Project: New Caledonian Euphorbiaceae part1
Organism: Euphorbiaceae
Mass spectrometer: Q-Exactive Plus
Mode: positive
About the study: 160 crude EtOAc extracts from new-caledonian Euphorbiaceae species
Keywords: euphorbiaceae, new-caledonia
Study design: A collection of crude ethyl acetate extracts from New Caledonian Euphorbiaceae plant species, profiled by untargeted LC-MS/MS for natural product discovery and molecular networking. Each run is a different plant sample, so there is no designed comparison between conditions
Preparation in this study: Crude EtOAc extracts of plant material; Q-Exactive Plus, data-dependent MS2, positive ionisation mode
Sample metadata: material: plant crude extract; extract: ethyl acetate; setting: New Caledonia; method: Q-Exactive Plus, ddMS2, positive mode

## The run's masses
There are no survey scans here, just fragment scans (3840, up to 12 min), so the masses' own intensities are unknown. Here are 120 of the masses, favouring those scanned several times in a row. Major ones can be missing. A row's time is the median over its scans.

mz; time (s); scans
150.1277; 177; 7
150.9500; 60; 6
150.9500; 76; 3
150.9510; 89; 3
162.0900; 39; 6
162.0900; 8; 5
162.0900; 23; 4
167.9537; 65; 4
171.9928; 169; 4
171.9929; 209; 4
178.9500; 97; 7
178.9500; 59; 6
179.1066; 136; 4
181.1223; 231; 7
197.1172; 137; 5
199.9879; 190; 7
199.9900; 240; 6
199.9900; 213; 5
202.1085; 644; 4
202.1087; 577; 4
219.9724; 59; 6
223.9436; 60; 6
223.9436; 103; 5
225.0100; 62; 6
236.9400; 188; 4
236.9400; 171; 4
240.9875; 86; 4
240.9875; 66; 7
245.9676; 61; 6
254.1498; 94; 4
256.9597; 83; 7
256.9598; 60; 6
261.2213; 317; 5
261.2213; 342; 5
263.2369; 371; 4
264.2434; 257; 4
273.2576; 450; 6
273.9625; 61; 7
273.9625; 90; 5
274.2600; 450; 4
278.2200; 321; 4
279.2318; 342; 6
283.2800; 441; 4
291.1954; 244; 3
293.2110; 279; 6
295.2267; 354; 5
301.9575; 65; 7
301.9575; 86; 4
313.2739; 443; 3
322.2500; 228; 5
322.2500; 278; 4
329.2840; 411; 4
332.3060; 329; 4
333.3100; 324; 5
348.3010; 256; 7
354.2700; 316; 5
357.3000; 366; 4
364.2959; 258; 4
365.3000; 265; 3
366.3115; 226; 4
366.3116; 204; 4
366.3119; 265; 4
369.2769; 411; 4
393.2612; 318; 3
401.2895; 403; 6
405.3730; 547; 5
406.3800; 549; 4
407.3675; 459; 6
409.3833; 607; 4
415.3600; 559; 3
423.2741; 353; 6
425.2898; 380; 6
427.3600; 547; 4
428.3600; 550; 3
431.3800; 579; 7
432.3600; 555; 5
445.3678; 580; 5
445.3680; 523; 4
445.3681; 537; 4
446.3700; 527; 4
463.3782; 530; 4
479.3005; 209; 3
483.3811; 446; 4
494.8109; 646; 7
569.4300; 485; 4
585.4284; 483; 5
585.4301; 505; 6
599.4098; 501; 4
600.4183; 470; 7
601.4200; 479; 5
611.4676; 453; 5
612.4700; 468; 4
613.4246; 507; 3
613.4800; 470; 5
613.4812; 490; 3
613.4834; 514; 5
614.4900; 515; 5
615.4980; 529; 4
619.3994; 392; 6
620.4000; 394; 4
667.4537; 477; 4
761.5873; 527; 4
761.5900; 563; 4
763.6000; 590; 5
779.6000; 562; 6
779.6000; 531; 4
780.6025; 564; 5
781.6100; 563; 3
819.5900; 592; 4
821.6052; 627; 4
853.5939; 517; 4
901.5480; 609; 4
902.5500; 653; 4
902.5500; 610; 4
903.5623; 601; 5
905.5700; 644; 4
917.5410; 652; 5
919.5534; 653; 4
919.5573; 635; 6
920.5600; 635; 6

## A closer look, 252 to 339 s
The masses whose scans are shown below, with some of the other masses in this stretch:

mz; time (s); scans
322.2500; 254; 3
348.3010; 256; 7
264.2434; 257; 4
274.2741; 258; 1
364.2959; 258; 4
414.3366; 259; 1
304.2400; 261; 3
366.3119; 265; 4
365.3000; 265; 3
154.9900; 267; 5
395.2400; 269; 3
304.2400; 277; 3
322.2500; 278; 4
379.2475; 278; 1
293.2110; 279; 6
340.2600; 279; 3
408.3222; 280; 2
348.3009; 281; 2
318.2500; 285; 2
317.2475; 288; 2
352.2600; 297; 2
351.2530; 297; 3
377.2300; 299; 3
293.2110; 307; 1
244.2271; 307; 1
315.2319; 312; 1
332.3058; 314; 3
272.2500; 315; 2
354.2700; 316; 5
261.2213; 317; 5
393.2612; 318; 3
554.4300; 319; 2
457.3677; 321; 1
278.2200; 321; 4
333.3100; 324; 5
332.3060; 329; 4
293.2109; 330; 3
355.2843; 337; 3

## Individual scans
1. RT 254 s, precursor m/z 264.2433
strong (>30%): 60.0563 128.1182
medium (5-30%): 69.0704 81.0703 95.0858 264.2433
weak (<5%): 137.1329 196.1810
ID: Fragments with one fitting formula: 128.1182 C6H14N3+, 95.0858 C7H11+, 81.0703 C6H9+, 69.0704 C5H9+.

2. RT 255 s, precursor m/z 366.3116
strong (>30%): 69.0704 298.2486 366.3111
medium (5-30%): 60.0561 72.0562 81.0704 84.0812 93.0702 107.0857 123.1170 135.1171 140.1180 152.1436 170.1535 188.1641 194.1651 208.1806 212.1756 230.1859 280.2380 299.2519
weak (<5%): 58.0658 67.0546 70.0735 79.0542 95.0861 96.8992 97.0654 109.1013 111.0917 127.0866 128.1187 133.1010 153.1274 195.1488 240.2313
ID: Fragments with one fitting formula: 152.1436 C10H18N+, 140.1180 C7H14N3+, 84.0812 C5H10N+, 81.0704 C6H9+, 69.0704 C5H9+.

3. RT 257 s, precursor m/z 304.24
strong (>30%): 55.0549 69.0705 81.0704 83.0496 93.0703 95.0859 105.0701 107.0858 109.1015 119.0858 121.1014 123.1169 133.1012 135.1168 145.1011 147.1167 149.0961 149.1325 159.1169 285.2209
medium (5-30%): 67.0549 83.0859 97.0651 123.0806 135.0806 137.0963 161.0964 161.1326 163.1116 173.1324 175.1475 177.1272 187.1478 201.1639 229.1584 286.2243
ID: Fragments with one fitting formula: 107.0858 C8H11+, 95.0859 C7H11+, 93.0703 C7H9+, 83.0496 C5H7O+, 81.0704 C6H9+.

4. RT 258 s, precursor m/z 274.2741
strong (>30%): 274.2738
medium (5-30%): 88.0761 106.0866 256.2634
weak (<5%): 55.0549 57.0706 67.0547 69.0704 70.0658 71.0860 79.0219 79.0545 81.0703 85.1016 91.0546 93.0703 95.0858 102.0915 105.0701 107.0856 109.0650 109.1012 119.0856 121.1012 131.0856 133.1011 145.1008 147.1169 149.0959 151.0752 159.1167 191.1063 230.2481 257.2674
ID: Neutral losses: H2O (water) to 256.2634. Formula C16H35NO2, ion [M+H]+. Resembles Lauryldiethanolamine (CCCCCCCCCCCCN(CCO)CCO) but not peak for peak; possibly an isomer. Branching and double-bond position are not determined by this spectrum.

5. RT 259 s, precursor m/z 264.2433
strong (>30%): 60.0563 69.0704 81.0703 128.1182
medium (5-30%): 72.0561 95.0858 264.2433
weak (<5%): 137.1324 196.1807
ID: Fragments with one fitting formula: 128.1182 C6H14N3+, 95.0858 C7H11+, 81.0703 C6H9+, 69.0704 C5H9+.

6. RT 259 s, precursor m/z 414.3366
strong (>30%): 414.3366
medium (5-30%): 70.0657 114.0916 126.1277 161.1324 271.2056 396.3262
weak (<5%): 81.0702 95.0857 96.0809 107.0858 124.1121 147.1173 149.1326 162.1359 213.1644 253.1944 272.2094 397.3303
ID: Peaks explained: 396.3262 C27H42NO+, 271.2056 C19H27O+. [M+H]+ of C27H43NO2. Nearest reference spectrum Solasodine, CC1CCC2(NC1)OC1CC3C4CC=C5CC(O)CCC5(C)C4CCC3(C)C1C2C; the fit is partial, so an isomer is as likely.

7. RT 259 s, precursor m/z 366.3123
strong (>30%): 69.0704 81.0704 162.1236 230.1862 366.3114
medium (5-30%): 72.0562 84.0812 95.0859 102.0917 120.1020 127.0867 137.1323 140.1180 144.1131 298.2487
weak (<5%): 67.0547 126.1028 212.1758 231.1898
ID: Fragments with one fitting formula: 162.1236 C6H16N3O2+, 144.1131 C6H14N3O+, 120.1020 C5H14NO2+, 81.0704 C6H9+, 69.0704 C5H9+.

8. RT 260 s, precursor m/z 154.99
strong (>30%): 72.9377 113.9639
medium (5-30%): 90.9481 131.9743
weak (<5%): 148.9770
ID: Likely inorganic or metal-containing ion.

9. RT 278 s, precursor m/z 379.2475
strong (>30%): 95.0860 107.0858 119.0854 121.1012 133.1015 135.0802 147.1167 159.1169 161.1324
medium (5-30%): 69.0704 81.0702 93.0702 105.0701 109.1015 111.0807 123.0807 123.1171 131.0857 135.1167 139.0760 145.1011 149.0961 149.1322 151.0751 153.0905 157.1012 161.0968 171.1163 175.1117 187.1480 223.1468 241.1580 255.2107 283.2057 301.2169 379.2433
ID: Fragments: 161.1324 C12H17+, 159.1169 C12H15+, 135.0802 C9H11O+, 119.0854 C9H11+, 107.0858 C8H11+, 95.0860 C7H11+. Formula C22H34O5, ion [M+H]+. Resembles 5-[5-(acetyloxymethyl)-1,2,4a-trimethyl-7-oxo-3,4,8,8a-tetrahydro-2H-naphthalen-1-yl]-3-methylpentanoic acid (CC(=O)OCC1=CC(=O)CC2C1(C)CCC(C)C2(C)CCC(C)CC(=O)O) but not peak for peak; possibly an isomer.

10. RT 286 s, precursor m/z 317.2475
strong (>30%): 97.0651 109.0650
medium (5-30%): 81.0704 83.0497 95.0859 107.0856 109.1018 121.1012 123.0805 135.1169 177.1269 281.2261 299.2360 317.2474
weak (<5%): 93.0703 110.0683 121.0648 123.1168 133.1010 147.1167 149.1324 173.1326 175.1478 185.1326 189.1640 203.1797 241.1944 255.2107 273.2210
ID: C21H32O2, [M+H]+: 4-pregnen-20alpha-ol-3-one or an isomer (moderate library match). CC(O)C1CCC2C3CC=C4CC(=O)CCC4(C)C3CCC12C

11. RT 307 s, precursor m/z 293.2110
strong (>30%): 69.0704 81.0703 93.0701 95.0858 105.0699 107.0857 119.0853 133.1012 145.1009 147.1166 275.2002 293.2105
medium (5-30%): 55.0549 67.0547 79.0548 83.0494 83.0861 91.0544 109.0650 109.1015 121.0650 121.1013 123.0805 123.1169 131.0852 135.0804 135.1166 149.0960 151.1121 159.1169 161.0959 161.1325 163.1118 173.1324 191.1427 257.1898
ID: Losses: H2O (water) to 275.2002. [M+H-2H2O]+ of FA 18:2;O3, C18H32O5; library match, given at the level the spectrum supports.

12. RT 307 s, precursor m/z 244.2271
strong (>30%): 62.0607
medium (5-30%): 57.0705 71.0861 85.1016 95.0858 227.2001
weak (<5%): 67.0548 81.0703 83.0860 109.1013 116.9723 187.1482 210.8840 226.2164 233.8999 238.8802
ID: Assigned product ions: 227.2001 C14H27O2+, 226.2164 C14H28NO+, 95.0858 C7H11+, 71.0861 C5H11+, 62.0607 C2H8NO+, 57.0705 C4H9+. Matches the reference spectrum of N-lauroylethanolamine. Formula C14H29NO2, ion [M+H]+, structure CCCCCCCCCCCC(=O)NCCO. Branching and double-bond position are not determined by this spectrum.

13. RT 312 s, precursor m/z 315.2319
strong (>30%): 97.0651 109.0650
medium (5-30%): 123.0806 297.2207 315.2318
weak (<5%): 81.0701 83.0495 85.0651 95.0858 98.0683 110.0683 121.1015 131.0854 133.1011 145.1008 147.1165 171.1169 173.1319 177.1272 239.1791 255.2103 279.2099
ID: The precursor loses H2O (water) to 297.2207. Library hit: progesterone; C21H30O2; [M+H]+; CC(=O)C1CCC2C3CCC4=CC(=O)CCC4(C)C3CCC12C. Could also be CC(=O)C1CCC2C3CC=C4CC(=O)CCC4(C)C3CCC12C.

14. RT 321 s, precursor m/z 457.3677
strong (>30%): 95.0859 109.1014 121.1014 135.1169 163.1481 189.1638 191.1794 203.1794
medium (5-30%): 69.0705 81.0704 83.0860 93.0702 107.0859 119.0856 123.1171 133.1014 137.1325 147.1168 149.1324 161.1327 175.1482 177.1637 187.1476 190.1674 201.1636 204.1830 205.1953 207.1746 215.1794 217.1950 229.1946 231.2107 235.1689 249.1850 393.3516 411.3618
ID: Fragment formulas: 203.1794 C15H23+, 191.1794 C14H23+, 189.1638 C14H21+, 95.0859 C7H11+. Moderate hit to Ursolic acid, C1CC2(C)C(CC=C3C4C(C)C(C)CCC4(C(=O)O)CCC32C)C2(C)CCC(O)C(C)(C)C12; C30H48O3 as [M+H]+. The formula is firmer than the structure. The isomer Oleanolic acid (CC1(C)CCC2(C(=O)O)CCC3(C)C(=CCC4C5(C)CCC(O)C(C)(C)C5CCC43C)C2C1) fits about as well.

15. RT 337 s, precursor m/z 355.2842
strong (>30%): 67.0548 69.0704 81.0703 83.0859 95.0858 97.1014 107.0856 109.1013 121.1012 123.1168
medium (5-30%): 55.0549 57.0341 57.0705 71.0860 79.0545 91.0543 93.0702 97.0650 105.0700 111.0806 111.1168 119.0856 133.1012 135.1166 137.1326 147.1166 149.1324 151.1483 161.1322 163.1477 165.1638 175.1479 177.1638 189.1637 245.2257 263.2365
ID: Assigned ions: 109.1013 C8H13+, 107.0856 C8H11+, 97.1014 C7H13+, 95.0858 C7H11+, 83.0859 C6H11+, 81.0703 C6H9+. Level 3: C21H38O4 | [M+H]+ | MG 18:2 or isomer.

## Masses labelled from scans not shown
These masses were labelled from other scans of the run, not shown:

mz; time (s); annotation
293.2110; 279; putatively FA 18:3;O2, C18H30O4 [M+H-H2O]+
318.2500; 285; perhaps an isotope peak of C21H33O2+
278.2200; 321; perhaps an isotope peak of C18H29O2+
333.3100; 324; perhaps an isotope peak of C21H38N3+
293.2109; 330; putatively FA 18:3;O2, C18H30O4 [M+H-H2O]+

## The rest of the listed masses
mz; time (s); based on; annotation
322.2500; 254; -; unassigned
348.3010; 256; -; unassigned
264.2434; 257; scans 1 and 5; unassigned
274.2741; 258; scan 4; tentatively Lauryldiethanolamine or an isomer, C16H35NO2 [M+H]+, usually a lab contaminant
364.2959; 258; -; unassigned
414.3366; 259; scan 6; tentatively Solasodine or an isomer, C27H43NO2 [M+H]+
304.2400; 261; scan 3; unassigned
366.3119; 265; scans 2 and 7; unassigned
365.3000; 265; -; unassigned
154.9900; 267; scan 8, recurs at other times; probably an inorganic or metal-containing ion (perhaps background, or a peak's tail)
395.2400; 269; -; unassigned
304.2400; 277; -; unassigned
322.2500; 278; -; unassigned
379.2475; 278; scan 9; tentatively 5-[5-(acetyloxymethyl)-1,2,4a-trimethyl-7-oxo-3,4,8,8a-tetrahydro-2H-naphthalen-1-yl]-3-methylpentanoic acid or an isomer, C22H34O5 [M+H]+
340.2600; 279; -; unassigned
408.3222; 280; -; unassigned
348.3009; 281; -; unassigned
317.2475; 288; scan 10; tentatively 4-pregnen-20alpha-ol-3-one or an isomer, C21H32O2 [M+H]+
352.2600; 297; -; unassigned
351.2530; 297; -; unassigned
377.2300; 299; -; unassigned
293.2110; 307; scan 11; putatively FA 18:2;O3, C18H32O5 [M+H-2H2O]+
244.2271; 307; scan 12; putatively N-lauroylethanolamine or an isomer, C14H29NO2 [M+H]+
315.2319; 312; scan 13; putatively progesterone or an isomer, C21H30O2 [M+H]+
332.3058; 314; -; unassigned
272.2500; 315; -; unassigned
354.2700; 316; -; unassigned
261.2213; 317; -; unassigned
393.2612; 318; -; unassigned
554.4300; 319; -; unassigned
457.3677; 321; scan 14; tentatively Ursolic acid or an isomer, C30H48O3 [M+H]+
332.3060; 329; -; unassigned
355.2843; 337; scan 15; tentatively MG 18:2 or an isomer, C21H38O4 [M+H]+